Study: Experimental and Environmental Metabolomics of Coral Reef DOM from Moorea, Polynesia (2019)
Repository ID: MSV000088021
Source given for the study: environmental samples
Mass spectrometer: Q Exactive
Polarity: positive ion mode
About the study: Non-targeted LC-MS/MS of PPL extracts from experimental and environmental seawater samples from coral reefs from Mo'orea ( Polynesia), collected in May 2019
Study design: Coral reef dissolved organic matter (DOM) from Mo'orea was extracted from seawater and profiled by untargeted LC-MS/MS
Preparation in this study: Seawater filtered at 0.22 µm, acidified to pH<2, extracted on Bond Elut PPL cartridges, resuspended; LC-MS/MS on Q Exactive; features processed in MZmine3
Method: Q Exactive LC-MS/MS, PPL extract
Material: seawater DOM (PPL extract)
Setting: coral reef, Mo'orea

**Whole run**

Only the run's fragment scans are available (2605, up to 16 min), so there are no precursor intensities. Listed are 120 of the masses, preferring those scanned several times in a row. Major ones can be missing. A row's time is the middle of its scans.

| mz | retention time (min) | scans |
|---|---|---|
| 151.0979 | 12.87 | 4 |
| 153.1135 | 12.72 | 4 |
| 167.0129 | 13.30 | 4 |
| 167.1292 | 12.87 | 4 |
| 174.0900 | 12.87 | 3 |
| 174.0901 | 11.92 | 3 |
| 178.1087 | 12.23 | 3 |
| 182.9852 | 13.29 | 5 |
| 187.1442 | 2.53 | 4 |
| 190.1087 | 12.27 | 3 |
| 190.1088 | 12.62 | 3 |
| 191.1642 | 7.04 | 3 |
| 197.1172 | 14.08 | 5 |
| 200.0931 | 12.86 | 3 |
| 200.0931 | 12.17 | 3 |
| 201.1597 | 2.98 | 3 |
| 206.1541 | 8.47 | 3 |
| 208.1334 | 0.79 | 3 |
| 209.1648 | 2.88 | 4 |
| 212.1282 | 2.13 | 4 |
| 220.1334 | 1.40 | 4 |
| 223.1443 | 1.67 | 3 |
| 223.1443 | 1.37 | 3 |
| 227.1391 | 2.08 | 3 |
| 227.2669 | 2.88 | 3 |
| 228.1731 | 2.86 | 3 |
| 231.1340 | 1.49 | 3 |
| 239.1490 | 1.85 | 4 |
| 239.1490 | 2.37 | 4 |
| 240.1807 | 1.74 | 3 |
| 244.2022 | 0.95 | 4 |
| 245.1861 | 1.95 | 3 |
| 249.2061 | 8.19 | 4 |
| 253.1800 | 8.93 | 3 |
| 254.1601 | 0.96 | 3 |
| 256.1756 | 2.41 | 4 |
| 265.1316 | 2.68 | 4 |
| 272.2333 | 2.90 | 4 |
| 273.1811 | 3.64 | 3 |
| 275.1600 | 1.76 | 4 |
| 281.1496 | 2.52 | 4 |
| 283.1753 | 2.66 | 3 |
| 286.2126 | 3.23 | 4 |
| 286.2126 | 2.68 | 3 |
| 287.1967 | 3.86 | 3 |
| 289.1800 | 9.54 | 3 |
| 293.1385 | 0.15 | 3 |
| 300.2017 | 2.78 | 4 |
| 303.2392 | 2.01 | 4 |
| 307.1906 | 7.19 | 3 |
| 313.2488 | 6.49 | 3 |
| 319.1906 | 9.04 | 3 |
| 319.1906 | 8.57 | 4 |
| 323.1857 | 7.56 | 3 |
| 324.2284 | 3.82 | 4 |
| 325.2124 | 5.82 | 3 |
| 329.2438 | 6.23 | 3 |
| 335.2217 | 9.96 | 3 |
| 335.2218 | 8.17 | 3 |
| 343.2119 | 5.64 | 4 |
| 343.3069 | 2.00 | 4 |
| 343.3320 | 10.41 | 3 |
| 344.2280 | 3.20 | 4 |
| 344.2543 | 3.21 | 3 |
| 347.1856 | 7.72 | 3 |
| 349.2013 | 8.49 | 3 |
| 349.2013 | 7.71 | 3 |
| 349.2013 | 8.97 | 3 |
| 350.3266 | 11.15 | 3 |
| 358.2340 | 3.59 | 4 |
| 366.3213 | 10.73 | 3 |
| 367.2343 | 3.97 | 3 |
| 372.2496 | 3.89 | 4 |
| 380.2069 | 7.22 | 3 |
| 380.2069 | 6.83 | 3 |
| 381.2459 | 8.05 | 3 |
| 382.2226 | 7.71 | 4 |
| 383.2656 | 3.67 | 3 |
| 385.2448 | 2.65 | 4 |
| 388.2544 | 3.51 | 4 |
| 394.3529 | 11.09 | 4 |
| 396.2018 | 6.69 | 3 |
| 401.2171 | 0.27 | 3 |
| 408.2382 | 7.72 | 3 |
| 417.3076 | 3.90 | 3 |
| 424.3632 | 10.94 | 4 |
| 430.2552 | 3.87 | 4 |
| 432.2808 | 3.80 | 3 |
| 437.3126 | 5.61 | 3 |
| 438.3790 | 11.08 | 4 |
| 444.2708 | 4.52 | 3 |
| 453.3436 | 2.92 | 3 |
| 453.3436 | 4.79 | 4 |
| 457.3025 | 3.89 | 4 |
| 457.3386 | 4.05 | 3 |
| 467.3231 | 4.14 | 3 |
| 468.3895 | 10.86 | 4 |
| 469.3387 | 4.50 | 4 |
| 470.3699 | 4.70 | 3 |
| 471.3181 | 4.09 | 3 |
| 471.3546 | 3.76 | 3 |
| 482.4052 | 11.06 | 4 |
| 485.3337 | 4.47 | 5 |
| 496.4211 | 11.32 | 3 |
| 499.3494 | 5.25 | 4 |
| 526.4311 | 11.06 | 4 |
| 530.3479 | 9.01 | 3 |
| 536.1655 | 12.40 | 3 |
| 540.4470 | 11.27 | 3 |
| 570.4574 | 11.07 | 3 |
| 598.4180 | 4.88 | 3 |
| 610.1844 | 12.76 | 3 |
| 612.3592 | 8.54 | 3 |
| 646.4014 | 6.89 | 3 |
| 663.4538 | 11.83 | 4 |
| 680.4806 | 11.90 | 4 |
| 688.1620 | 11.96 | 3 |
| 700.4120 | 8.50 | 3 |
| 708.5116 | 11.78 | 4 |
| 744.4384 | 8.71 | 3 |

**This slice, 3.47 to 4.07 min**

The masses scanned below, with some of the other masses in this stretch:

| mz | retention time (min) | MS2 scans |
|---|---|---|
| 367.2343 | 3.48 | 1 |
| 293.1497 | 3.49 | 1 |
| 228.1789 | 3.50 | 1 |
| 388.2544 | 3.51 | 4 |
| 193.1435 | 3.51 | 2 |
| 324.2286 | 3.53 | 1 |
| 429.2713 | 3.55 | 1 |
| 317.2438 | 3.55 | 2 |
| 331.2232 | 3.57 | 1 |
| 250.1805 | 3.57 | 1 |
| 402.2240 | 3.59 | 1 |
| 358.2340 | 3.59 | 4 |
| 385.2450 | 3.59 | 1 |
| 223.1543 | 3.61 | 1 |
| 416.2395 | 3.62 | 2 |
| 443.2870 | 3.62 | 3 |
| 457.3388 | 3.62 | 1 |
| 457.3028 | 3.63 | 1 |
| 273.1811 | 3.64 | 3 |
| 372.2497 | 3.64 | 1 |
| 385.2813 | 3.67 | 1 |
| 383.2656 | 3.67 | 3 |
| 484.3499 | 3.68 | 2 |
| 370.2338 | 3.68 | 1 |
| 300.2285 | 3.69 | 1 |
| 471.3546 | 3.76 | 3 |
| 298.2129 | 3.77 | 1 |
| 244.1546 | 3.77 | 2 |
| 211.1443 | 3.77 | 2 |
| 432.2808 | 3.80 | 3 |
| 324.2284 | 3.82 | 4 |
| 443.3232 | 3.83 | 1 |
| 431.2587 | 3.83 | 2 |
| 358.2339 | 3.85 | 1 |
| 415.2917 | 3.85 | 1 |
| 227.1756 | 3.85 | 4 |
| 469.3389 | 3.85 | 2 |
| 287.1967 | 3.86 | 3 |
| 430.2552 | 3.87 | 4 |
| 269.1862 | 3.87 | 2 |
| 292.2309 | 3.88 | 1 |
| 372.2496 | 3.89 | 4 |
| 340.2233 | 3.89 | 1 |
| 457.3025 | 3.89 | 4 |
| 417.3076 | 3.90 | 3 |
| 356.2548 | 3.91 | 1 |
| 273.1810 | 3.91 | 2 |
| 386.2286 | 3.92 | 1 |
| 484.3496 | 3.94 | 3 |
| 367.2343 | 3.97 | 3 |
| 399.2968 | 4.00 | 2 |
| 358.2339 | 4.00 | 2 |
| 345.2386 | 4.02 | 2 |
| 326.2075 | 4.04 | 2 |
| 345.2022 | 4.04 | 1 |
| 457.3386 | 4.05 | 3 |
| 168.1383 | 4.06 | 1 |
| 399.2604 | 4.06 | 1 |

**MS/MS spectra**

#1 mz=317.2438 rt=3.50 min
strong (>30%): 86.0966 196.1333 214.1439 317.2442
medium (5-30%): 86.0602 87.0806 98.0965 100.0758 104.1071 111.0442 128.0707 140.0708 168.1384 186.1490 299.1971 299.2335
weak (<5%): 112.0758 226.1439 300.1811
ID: Ion C16H33N2O4+, likely [M+H]+ of C16H32N2O4; structure open. Confidence 0.89.
Candidates for C16H32N2O4 [M+H]+, with the chance of each: O=C(CCCCC(=O)NCCCCCO)NCCCCCO (in silico): 0.15; not listed: 0.85
Annotated peaks: 317.2442 C16H33N2O4+ precursor; 299.2335 C16H31N2O3+ loss of H2O; 214.1439 C11H20NO3+; 186.1490 C10H20NO2+; 168.1384 C10H18NO+; 140.0708 C7H10NO2+; 128.0707 C6H10NO2+; 112.0758 C6H10NO+; 111.0442 C6H7O2+; 104.1071 C5H14NO+; 100.0758 C5H10NO+; 98.0965 C6H12N+; 87.0806 C5H11O+; 86.0966 C5H12N+; 86.0602 C4H8NO+

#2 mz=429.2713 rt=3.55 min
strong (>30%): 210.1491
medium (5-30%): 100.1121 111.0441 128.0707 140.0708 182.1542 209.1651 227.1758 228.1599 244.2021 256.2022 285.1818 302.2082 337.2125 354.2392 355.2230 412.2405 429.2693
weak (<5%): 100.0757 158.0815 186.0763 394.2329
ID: Ion C20H37N4O6+, likely [M+H]+ of C20H36N4O6; structure open. Confidence 0.90.
Annotated peaks: 429.2693 C20H37N4O6+ precursor; 394.2329 C20H32N3O5+ loss of H2O + NH3; 355.2230 C18H31N2O5+ loss of C2H6N2O; 354.2392 C18H32N3O4+ loss of C2H5NO2; 337.2125 C18H29N2O4+ loss of C2H8N2O2; 302.2082 C14H28N3O4+; 285.1818 C14H25N2O4+; 256.2022 C13H26N3O2+; 244.2021 C12H26N3O2+; 228.1599 C12H22NO3+; 227.1758 C12H23N2O2+; 210.1491 C12H20NO2+; 209.1651 C12H21N2O+; 186.0763 C8H12NO4+; 182.1542 C11H20NO+; 158.0815 C7H12NO3+; 140.0708 C7H10NO2+; 128.0707 C6H10NO2+; 111.0441 C6H7O2+; 100.1121 C6H14N+; 100.0757 C5H10NO+

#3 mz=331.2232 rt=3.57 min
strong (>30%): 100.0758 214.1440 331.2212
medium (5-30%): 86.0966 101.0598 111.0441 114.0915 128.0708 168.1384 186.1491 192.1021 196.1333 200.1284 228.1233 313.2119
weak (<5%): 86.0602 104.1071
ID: Ion C16H31N2O5+, likely [M+H]+ of C16H30N2O5; structure open. Confidence 0.92.
Annotated peaks: 331.2212 C16H31N2O5+ precursor; 313.2119 C16H29N2O4+ loss of H2O; 228.1233 C11H18NO4+; 214.1440 C11H20NO3+; 200.1284 C10H18NO3+; 196.1333 C11H18NO2+; 186.1491 C10H20NO2+; 168.1384 C10H18NO+; 128.0708 C6H10NO2+; 114.0915 C6H12NO+; 111.0441 C6H7O2+; 104.1071 C5H14NO+; 101.0598 C5H9O2+; 100.0758 C5H10NO+; 86.0966 C5H12N+; 86.0602 C4H8NO+

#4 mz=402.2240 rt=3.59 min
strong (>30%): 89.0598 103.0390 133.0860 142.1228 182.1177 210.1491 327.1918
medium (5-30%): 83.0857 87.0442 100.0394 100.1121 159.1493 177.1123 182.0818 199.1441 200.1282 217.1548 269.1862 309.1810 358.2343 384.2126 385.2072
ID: Best formula C18H31N3O7 as [M+H]+; not identified further.
Annotated peaks: 384.2126 C18H30N3O6+ loss of H2O; 358.2343 C17H32N3O5+ loss of CO2; 327.1918 C16H27N2O5+ loss of C2H5NO2; 309.1810 C16H25N2O4+ loss of C2H7NO3; 269.1862 C14H25N2O3+; 217.1548 C10H21N2O3+; 210.1491 C12H20NO2+; 200.1282 C10H18NO3+; 199.1441 C10H19N2O2+; 182.1177 C10H16NO2+; 182.0818 C9H12NO3+; 177.1123 C8H17O4+; 159.1493 C8H19N2O+; 142.1228 C8H16NO+; 133.0860 C6H13O3+; 103.0390 C4H7O3+; 100.1121 C6H14N+; 100.0394 C4H6NO2+; 89.0598 C4H9O2+; 87.0442 C4H7O2+; 83.0857 C6H11+

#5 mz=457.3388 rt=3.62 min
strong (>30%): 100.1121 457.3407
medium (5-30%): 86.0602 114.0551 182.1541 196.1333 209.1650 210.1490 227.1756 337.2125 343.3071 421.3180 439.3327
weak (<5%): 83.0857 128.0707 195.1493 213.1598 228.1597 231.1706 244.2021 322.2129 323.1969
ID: Ion C23H45N4O5+, likely [M+H]+ of C23H44N4O5; structure open. Confidence 0.97.
Annotated peaks: 457.3407 C23H45N4O5+ precursor; 421.3180 C23H41N4O3+ loss of 2 H2O; 343.3071 C18H39N4O2+; 244.2021 C12H26N3O2+; 231.1706 C11H23N2O3+; 228.1597 C12H22NO3+; 227.1756 C12H23N2O2+; 213.1598 C11H21N2O2+; 210.1490 C12H20NO2+; 209.1650 C12H21N2O+; 196.1333 C11H18NO2+; 195.1493 C11H19N2O+; 182.1541 C11H20NO+; 128.0707 C6H10NO2+; 114.0551 C5H8NO2+; 100.1121 C6H14N+; 86.0602 C4H8NO+; 83.0857 C6H11+

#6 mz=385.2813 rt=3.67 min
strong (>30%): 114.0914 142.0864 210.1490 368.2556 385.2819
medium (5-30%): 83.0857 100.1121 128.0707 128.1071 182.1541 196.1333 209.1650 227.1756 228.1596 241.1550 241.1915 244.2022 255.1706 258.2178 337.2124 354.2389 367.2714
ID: Ion C19H37N4O4+, likely [M+H]+ of C19H36N4O4; structure open. Confidence 0.98.
Annotated peaks: 385.2819 C19H37N4O4+ precursor; 368.2556 C19H34N3O4+ loss of NH3; 367.2714 C19H35N4O3+ loss of H2O; 354.2389 C18H32N3O4+ loss of CH5N; 258.2178 C13H28N3O2+; 255.1706 C13H23N2O3+; 244.2022 C12H26N3O2+; 241.1915 C13H25N2O2+; 241.1550 C12H21N2O3+; 228.1596 C12H22NO3+; 227.1756 C12H23N2O2+; 210.1490 C12H20NO2+; 209.1650 C12H21N2O+; 196.1333 C11H18NO2+; 182.1541 C11H20NO+; 142.0864 C7H12NO2+; 128.1071 C7H14NO+; 128.0707 C6H10NO2+; 114.0914 C6H12NO+; 100.1121 C6H14N+; 83.0857 C6H11+

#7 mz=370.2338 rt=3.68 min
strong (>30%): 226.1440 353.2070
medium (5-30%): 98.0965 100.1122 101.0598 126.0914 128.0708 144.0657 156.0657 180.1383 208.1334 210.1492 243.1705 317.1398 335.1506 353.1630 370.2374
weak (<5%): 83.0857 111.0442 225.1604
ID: Ion formula C18H32N3O5+; adduct and structure open. Confidence 0.91.
Annotated peaks: 370.2374 C18H32N3O5+ precursor; 353.2070 C18H29N2O5+ loss of NH3; 243.1705 C12H23N2O3+; 226.1440 C12H20NO3+; 225.1604 C12H21N2O2+; 210.1492 C12H20NO2+; 208.1334 C12H18NO2+; 180.1383 C11H18NO+; 156.0657 C7H10NO3+; 144.0657 C6H10NO3+; 128.0708 C6H10NO2+; 126.0914 C7H12NO+; 111.0442 C6H7O2+; 101.0598 C5H9O2+; 100.1122 C6H14N+; 98.0965 C6H12N+; 83.0857 C6H11+

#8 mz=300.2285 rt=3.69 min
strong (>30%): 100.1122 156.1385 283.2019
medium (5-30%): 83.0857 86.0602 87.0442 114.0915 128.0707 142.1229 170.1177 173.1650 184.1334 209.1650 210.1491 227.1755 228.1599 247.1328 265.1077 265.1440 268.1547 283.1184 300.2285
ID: Ion C15H30N3O3+, likely [M+H]+ of C15H29N3O3; structure open. Confidence 0.86.
Annotated peaks: 300.2285 C15H30N3O3+ precursor; 283.2019 C15H27N2O3+ loss of NH3; 228.1599 C12H22NO3+ loss of C3H8N2; 227.1755 C12H23N2O2+ loss of C3H7NO; 210.1491 C12H20NO2+ loss of C3H10N2O; 209.1650 C12H21N2O+ loss of C3H9NO2; 184.1334 C10H18NO2+; 173.1650 C9H21N2O+; 170.1177 C9H16NO2+; 156.1385 C9H18NO+; 142.1229 C8H16NO+; 128.0707 C6H10NO2+; 114.0915 C6H12NO+; 100.1122 C6H14N+; 87.0442 C4H7O2+; 86.0602 C4H8NO+; 83.0857 C6H11+

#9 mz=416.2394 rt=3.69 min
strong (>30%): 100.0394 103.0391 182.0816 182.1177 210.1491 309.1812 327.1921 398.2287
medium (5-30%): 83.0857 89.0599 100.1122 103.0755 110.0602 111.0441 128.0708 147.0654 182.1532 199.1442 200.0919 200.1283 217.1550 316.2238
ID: Best ion formula, uncertain: C19H34N3O7+. Confidence 0.56.
Annotated peaks: 398.2287 C19H32N3O6+ loss of H2O; 327.1921 C16H27N2O5+ loss of C3H7NO2; 316.2238 C15H30N3O4+; 309.1812 C16H25N2O4+; 217.1550 C10H21N2O3+; 210.1491 C12H20NO2+; 200.1283 C10H18NO3+; 200.0919 C9H14NO4+; 199.1442 C10H19N2O2+; 182.1532 C11H20NO+; 182.1177 C10H16NO2+; 182.0816 C9H12NO3+; 147.0654 C6H11O4+; 128.0708 C6H10NO2+; 111.0441 C6H7O2+; 110.0602 C6H8NO+; 103.0755 C5H11O2+; 103.0391 C4H7O3+; 100.1122 C6H14N+; 100.0394 C4H6NO2+; 89.0599 C4H9O2+; 83.0857 C6H11+

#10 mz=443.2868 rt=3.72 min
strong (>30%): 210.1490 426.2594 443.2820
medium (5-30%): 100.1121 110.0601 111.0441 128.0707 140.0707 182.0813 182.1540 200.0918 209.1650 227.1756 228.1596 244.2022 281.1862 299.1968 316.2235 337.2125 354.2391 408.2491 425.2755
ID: Ion C21H39N4O6+, likely [M+H]+ of C21H38N4O6; structure open. Confidence 0.88.
Annotated peaks: 443.2820 C21H39N4O6+ precursor; 426.2594 C21H36N3O6+ loss of NH3; 425.2755 C21H37N4O5+ loss of H2O; 408.2491 C21H34N3O5+ loss of H2O + NH3; 354.2391 C18H32N3O4+ loss of C3H7NO2; 337.2125 C18H29N2O4+; 316.2235 C15H30N3O4+; 299.1968 C15H27N2O4+; 281.1862 C15H25N2O3+; 244.2022 C12H26N3O2+; 228.1596 C12H22NO3+; 227.1756 C12H23N2O2+; 210.1490 C12H20NO2+; 209.1650 C12H21N2O+; 200.0918 C9H14NO4+; 182.1540 C11H20NO+; 182.0813 C9H12NO3+; 140.0707 C7H10NO2+; 128.0707 C6H10NO2+; 111.0441 C6H7O2+; 110.0601 C6H8NO+; 100.1121 C6H14N+

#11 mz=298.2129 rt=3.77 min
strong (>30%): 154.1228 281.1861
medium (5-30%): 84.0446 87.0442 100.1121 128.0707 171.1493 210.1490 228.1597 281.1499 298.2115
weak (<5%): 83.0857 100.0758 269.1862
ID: Ion C15H28N3O3+, likely [M+H]+ of C15H27N3O3; structure open. Confidence 0.86.
Annotated peaks: 298.2115 C15H28N3O3+ precursor; 281.1861 C15H25N2O3+ loss of NH3; 269.1862 C14H25N2O3+ loss of CH3N; 228.1597 C12H22NO3+ loss of C3H6N2; 210.1490 C12H20NO2+ loss of C3H8N2O; 171.1493 C9H19N2O+; 154.1228 C9H16NO+; 128.0707 C6H10NO2+; 100.1121 C6H14N+; 100.0758 C5H10NO+; 87.0442 C4H7O2+; 84.0446 C4H6NO+; 83.0857 C6H11+

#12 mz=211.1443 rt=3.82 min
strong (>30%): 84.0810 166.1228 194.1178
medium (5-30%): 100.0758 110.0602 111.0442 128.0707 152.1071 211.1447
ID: Ion formula C11H19N2O2+; adduct and structure open. Confidence 1.00.
Annotated peaks: 211.1447 C11H19N2O2+ precursor; 194.1178 C11H16NO2+ loss of NH3; 166.1228 C10H16NO+ loss of CH3NO; 152.1071 C9H14NO+ loss of C2H5NO; 128.0707 C6H10NO2+ loss of C5H9N; 111.0442 C6H7O2+; 110.0602 C6H8NO+; 100.0758 C5H10NO+; 84.0810 C5H10N+

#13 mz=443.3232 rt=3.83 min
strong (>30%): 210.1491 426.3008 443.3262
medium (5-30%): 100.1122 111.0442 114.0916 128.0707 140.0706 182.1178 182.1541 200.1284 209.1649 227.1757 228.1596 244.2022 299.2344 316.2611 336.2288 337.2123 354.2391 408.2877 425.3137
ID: Neutral losses: H2O to 425.3137. By mass alone: 140.0706 C7H10NO2+, 128.0707 C6H10NO2+, 114.0916 C6H12NO+, 111.0442 C6H7O2+, 100.1122 C6H14N+.

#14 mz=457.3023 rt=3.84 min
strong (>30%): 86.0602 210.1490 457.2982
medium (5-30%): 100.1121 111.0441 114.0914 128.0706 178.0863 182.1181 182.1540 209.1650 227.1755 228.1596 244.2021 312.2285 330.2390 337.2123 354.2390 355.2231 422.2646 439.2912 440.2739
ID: Ion C22H41N4O6+, likely [M+H]+ of C22H40N4O6; structure open. Confidence 0.98. Likely class: Carboxylic acids and derivatives.
Candidates for C22H40N4O6 [M+H]+, with the chance of each: NC(=O)CCCCC(=O)NCCCCCCNC(=O)CCCCC(=O)NCCCC(=O)O (in silico): 0.16; not listed: 0.84
Annotated peaks: 457.2982 C22H41N4O6+ precursor; 439.2912 C22H39N4O5+ loss of H2O; 422.2646 C22H36N3O5+ loss of H2O + NH3; 355.2231 C18H31N2O5+; 354.2390 C18H32N3O4+; 337.2123 C18H29N2O4+; 330.2390 C16H32N3O4+; 312.2285 C16H30N3O3+; 244.2021 C12H26N3O2+; 228.1596 C12H22NO3+; 227.1755 C12H23N2O2+; 210.1490 C12H20NO2+; 209.1650 C12H21N2O+; 182.1540 C11H20NO+; 182.1181 C10H16NO2+; 178.0863 C10H12NO2+; 128.0706 C6H10NO2+; 114.0914 C6H12NO+; 111.0441 C6H7O2+; 100.1121 C6H14N+; 86.0602 C4H8NO+

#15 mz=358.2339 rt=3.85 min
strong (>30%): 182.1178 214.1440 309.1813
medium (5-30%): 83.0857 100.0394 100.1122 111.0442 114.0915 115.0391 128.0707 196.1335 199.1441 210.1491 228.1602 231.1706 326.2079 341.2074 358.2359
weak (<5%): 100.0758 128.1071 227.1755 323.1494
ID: Ion C17H32N3O5+, likely [M+H]+ of C17H31N3O5; structure open. Confidence 0.93.
Annotated peaks: 358.2359 C17H32N3O5+ precursor; 341.2074 C17H29N2O5+ loss of NH3; 326.2079 C16H28N3O4+ loss of CH4O; 309.1813 C16H25N2O4+; 231.1706 C11H23N2O3+; 228.1602 C12H22NO3+; 227.1755 C12H23N2O2+; 214.1440 C11H20NO3+; 210.1491 C12H20NO2+; 199.1441 C10H19N2O2+; 196.1335 C11H18NO2+; 182.1178 C10H16NO2+; 128.1071 C7H14NO+; 128.0707 C6H10NO2+; 115.0391 C5H7O3+; 114.0915 C6H12NO+; 111.0442 C6H7O2+; 100.1122 C6H14N+; 100.0758 C5H10NO+; 100.0394 C4H6NO2+; 83.0857 C6H11+

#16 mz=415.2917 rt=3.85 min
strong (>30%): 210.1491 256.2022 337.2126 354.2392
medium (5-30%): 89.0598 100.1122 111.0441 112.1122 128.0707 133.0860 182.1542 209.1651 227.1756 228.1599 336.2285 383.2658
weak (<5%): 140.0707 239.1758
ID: Ion formula C20H39N4O5+; adduct and structure open. Confidence 0.94.
Annotated peaks: 383.2658 C19H35N4O4+ loss of CH4O; 354.2392 C18H32N3O4+ loss of C2H7NO; 337.2126 C18H29N2O4+; 336.2285 C18H30N3O3+; 256.2022 C13H26N3O2+; 239.1758 C13H23N2O2+; 228.1599 C12H22NO3+; 227.1756 C12H23N2O2+; 210.1491 C12H20NO2+; 209.1651 C12H21N2O+; 182.1542 C11H20NO+; 140.0707 C7H10NO2+; 128.0707 C6H10NO2+; 112.1122 C7H14N+; 111.0441 C6H7O2+; 100.1122 C6H14N+

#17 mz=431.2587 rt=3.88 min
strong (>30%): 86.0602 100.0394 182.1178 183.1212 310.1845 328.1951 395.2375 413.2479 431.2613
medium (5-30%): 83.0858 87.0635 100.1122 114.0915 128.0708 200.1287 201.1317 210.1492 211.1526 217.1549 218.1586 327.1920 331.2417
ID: Ion C17H39N2O10+, likely [M+NH4]+ of C17H35NO10; structure open. A better scan would help confirm this. Confidence 0.70.
Candidates for C17H35NO10 [M+NH4]+, with the chance of each: NC(=O)OCCOCCOCCOCCOCCOCCOCCOCCO (in silico): 0.14; not listed: 0.86
Annotated peaks: 431.2613 C17H39N2O10+ precursor; 327.1920 C16H27N2O5+; 217.1549 C10H21N2O3+; 210.1492 C12H20NO2+; 200.1287 C10H18NO3+; 182.1178 C10H16NO2+; 128.0708 C6H10NO2+; 114.0915 C6H12NO+; 100.1122 C6H14N+; 100.0394 C4H6NO2+; 86.0602 C4H8NO+; 83.0858 C6H11+

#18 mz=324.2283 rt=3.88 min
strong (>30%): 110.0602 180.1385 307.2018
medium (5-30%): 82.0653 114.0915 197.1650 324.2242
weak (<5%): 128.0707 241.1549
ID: Ion formula C17H30N3O3+; adduct and structure open. Confidence 0.97.
Annotated peaks: 307.2018 C17H27N2O3+ loss of NH3; 241.1549 C12H21N2O3+ loss of C5H9N; 197.1650 C11H21N2O+; 180.1385 C11H18NO+; 128.0707 C6H10NO2+; 114.0915 C6H12NO+; 110.0602 C6H8NO+; 82.0653 C5H8N+

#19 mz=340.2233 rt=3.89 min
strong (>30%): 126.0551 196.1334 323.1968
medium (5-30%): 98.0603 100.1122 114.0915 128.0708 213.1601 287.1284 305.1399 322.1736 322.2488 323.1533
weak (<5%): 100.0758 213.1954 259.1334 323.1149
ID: Elutes with scan 15, and the two masses fit one molecule, C17H31N3O5, as [M+H]+ there and [M+H-H2O]+ here. That would make the ion C17H30N3O4+.
Annotated peaks: 323.1968 C17H27N2O4+ loss of NH3; 213.1954 C12H25N2O+; 213.1601 C11H21N2O2+; 196.1334 C11H18NO2+; 128.0708 C6H10NO2+; 126.0551 C6H8NO2+; 114.0915 C6H12NO+; 100.1122 C6H14N+; 100.0758 C5H10NO+; 98.0603 C5H8NO+

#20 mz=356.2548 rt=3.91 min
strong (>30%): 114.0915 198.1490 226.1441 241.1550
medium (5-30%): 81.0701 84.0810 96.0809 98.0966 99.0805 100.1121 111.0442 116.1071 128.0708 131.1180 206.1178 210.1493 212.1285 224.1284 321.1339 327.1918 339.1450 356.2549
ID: Ion C18H34N3O4+, likely [M+H]+ of C18H33N3O4; structure open. Confidence 0.86.
Annotated peaks: 356.2549 C18H34N3O4+ precursor; 241.1550 C12H21N2O3+; 226.1441 C12H20NO3+; 224.1284 C12H18NO3+; 212.1285 C11H18NO3+; 210.1493 C12H20NO2+; 198.1490 C11H20NO2+; 131.1180 C6H15N2O+; 128.0708 C6H10NO2+; 116.1071 C6H14NO+; 114.0915 C6H12NO+; 111.0442 C6H7O2+; 100.1121 C6H14N+; 99.0805 C6H11O+; 98.0966 C6H12N+; 96.0809 C6H10N+; 84.0810 C5H10N+; 81.0701 C6H9+

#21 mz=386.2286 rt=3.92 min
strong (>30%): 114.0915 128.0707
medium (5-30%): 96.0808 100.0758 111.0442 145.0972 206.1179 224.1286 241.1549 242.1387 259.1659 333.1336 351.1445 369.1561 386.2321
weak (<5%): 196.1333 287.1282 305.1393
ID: Ion C18H32N3O6+, likely [M+H]+ of C18H31N3O6; structure open. Confidence 0.80.
Annotated peaks: 386.2321 C18H32N3O6+ precursor; 259.1659 C12H23N2O4+; 242.1387 C12H20NO4+; 241.1549 C12H21N2O3+; 224.1286 C12H18NO3+; 206.1179 C12H16NO2+; 196.1333 C11H18NO2+; 145.0972 C6H13N2O2+; 128.0707 C6H10NO2+; 114.0915 C6H12NO+; 111.0442 C6H7O2+; 100.0758 C5H10NO+; 96.0808 C6H10N+

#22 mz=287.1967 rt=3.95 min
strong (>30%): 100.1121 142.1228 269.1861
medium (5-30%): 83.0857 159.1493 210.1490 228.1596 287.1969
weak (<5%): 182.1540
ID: Ion C14H27N2O4+, likely [M+H]+ of C14H26N2O4; structure open. Confidence 0.96.
Candidates for C14H26N2O4 [M+H]+, with the chance of each: CC(=O)NCCCCCCNC(=O)CCCCC(=O)O (in silico): 0.17; not listed: 0.83
Annotated peaks: 287.1969 C14H27N2O4+ precursor; 269.1861 C14H25N2O3+ loss of H2O; 228.1596 C12H22NO3+ loss of C2H5NO; 210.1490 C12H20NO2+ loss of C2H7NO2; 182.1540 C11H20NO+; 159.1493 C8H19N2O+; 142.1228 C8H16NO+; 100.1121 C6H14N+; 83.0857 C6H11+

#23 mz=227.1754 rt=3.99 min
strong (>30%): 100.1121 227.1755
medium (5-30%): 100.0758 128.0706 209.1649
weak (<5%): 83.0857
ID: Ion formula C12H23N2O2+; adduct and structure open. Possibly formed in the source. Confidence 1.00.
Annotated peaks: 227.1755 C12H23N2O2+ precursor; 209.1649 C12H21N2O+ loss of H2O; 128.0706 C6H10NO2+ loss of C6H13N; 100.1121 C6H14N+; 100.0758 C5H10NO+; 83.0857 C6H11+

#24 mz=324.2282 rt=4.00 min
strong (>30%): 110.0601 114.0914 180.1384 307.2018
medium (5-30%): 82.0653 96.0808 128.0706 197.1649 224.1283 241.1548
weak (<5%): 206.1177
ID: Ion formula C17H30N3O3+; adduct and structure open. Confidence 0.97.
Annotated peaks: 307.2018 C17H27N2O3+ loss of NH3; 241.1548 C12H21N2O3+ loss of C5H9N; 224.1283 C12H18NO3+; 206.1177 C12H16NO2+; 197.1649 C11H21N2O+; 180.1384 C11H18NO+; 128.0706 C6H10NO2+; 114.0914 C6H12NO+; 110.0601 C6H8NO+; 96.0808 C6H10N+; 82.0653 C5H8N+

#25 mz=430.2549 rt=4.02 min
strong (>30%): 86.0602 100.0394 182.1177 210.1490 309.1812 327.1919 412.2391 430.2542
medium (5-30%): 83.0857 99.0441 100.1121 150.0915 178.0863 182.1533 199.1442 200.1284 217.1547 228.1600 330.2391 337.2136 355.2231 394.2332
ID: Ion C20H36N3O7+, likely [M+H]+ of C20H35N3O7; structure open. Confidence 0.97.
Candidates for C20H35N3O7 [M+H]+, with the chance of each: O=C(O)CCCNC(=O)CCCCC(=O)NCCCCCCNC(=O)CCC(=O)O (in silico): 0.17; not listed: 0.83
Annotated peaks: 430.2542 C20H36N3O7+ precursor; 394.2332 C20H32N3O5+ loss of 2 H2O; 355.2231 C18H31N2O5+ loss of C2H5NO2; 330.2391 C16H32N3O4+; 327.1919 C16H27N2O5+; 309.1812 C16H25N2O4+; 228.1600 C12H22NO3+; 217.1547 C10H21N2O3+; 210.1490 C12H20NO2+; 200.1284 C10H18NO3+; 199.1442 C10H19N2O2+; 182.1533 C11H20NO+; 182.1177 C10H16NO2+; 178.0863 C10H12NO2+; 150.0915 C9H12NO+; 100.1121 C6H14N+; 100.0394 C4H6NO2+; 99.0441 C5H7O2+; 86.0602 C4H8NO+; 83.0857 C6H11+

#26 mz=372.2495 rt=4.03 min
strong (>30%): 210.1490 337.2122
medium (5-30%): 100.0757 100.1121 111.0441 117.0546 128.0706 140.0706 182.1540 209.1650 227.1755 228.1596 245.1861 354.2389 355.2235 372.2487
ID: Ion formula C18H34N3O5+; adduct and structure open. Confidence 0.99.
Annotated peaks: 372.2487 C18H34N3O5+ precursor; 355.2235 C18H31N2O5+ loss of NH3; 354.2389 C18H32N3O4+ loss of H2O; 337.2122 C18H29N2O4+ loss of H2O + NH3; 245.1861 C12H25N2O3+; 228.1596 C12H22NO3+; 227.1755 C12H23N2O2+; 210.1490 C12H20NO2+; 209.1650 C12H21N2O+; 182.1540 C11H20NO+; 140.0706 C7H10NO2+; 128.0706 C6H10NO2+; 117.0546 C5H9O3+; 111.0441 C6H7O2+; 100.1121 C6H14N+; 100.0757 C5H10NO+

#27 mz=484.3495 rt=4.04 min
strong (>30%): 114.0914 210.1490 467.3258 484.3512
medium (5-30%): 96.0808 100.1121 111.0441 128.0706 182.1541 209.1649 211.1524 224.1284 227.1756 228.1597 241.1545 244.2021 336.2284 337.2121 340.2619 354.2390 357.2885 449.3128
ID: Ion C24H46N5O5+, likely [M+H]+ of C24H45N5O5; structure open. Confidence 0.98.
Annotated peaks: 484.3512 C24H46N5O5+ precursor; 449.3128 C24H41N4O4+ loss of H2O + NH3; 354.2390 C18H32N3O4+; 337.2121 C18H29N2O4+; 336.2284 C18H30N3O3+; 244.2021 C12H26N3O2+; 241.1545 C12H21N2O3+; 228.1597 C12H22NO3+; 227.1756 C12H23N2O2+; 224.1284 C12H18NO3+; 210.1490 C12H20NO2+; 209.1649 C12H21N2O+; 182.1541 C11H20NO+; 128.0706 C6H10NO2+; 114.0914 C6H12NO+; 111.0441 C6H7O2+; 100.1121 C6H14N+; 96.0808 C6H10N+

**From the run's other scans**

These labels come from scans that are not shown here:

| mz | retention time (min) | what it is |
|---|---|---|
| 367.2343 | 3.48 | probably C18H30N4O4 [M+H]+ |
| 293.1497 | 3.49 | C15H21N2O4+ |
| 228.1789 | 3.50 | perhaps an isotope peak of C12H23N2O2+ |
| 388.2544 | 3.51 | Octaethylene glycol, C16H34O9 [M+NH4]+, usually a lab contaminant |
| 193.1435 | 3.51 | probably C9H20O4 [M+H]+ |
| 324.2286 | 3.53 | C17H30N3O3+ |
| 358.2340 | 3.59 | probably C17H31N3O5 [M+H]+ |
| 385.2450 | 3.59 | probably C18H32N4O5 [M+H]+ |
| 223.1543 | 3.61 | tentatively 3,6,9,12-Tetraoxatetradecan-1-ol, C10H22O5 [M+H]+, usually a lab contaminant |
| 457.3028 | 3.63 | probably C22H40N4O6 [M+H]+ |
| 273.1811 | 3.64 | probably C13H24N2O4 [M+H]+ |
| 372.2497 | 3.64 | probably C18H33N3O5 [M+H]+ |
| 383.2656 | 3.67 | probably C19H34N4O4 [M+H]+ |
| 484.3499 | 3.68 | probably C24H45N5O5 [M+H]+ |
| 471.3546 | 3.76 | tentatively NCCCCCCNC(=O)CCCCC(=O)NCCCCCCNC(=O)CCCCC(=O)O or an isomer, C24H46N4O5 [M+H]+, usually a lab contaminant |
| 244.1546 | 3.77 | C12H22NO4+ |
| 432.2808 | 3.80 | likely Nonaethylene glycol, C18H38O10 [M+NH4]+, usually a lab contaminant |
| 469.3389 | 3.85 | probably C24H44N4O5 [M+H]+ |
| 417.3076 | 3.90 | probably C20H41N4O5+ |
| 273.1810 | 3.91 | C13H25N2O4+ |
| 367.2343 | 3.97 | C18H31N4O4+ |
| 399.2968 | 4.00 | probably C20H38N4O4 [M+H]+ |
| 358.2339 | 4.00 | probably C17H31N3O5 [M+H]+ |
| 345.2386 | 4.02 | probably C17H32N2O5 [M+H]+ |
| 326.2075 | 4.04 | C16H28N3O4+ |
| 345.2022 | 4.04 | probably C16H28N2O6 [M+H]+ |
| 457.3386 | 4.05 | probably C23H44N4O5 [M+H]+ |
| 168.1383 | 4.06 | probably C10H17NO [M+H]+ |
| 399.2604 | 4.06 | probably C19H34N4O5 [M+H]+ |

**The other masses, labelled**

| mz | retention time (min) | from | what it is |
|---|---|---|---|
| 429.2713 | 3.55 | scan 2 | probably C20H36N4O6 [M+H]+ |
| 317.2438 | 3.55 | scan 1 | probably C16H32N2O4 [M+H]+ |
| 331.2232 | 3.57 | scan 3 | probably C16H30N2O5 [M+H]+ |
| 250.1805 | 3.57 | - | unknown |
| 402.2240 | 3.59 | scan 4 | probably C18H31N3O7 [M+H]+ |
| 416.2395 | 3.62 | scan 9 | tentatively C19H34N3O7+ |
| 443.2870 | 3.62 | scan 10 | probably C21H38N4O6 [M+H]+ |
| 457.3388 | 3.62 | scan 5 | probably C23H44N4O5 [M+H]+ |
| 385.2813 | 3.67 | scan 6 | probably C19H36N4O4 [M+H]+ |
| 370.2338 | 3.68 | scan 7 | C18H32N3O5+ |
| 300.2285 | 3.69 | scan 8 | probably C15H29N3O3 [M+H]+ |
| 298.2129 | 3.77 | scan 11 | probably C15H27N3O3 [M+H]+ |
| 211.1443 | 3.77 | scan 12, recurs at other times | C11H19N2O2+ (perhaps background, or a peak's tail) |
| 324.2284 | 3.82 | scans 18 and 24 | C17H30N3O3+ |
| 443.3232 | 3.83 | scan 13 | unknown |
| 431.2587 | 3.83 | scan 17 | probably C17H35NO10 [M+NH4]+ |
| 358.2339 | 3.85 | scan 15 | probably C17H31N3O5 [M+H]+ |
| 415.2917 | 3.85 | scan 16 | C20H39N4O5+ |
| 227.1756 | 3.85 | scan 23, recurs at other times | C12H23N2O2+ (perhaps background, or a peak's tail) |
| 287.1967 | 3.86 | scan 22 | probably C14H26N2O4 [M+H]+ |
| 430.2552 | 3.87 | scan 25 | probably C20H35N3O7 [M+H]+ |
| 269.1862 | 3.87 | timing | probably [M+H-H2O]+ of the molecule that gives 287.1967 (C14H26N2O4) |
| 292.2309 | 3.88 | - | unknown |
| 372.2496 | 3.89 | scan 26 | C18H34N3O5+ |
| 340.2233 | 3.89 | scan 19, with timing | probably [M+H-H2O]+ of the molecule that gives 358.2339 (C17H31N3O5) |
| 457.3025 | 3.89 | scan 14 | probably C22H40N4O6 [M+H]+ |
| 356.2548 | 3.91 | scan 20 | probably C18H33N3O4 [M+H]+ |
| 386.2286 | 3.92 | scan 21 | probably C18H31N3O6 [M+H]+ |
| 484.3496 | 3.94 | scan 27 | probably C24H45N5O5 [M+H]+ |

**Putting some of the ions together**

- At 3.85 min, 2 masses probably come from one molecule, C17H31N3O5: 358.2339 [M+H]+ and 340.2233 [M+H-H2O]+.
- At 3.86 min, 2 masses probably come from one molecule, C14H26N2O4: 287.1967 [M+H]+ and 269.1862 [M+H-H2O]+.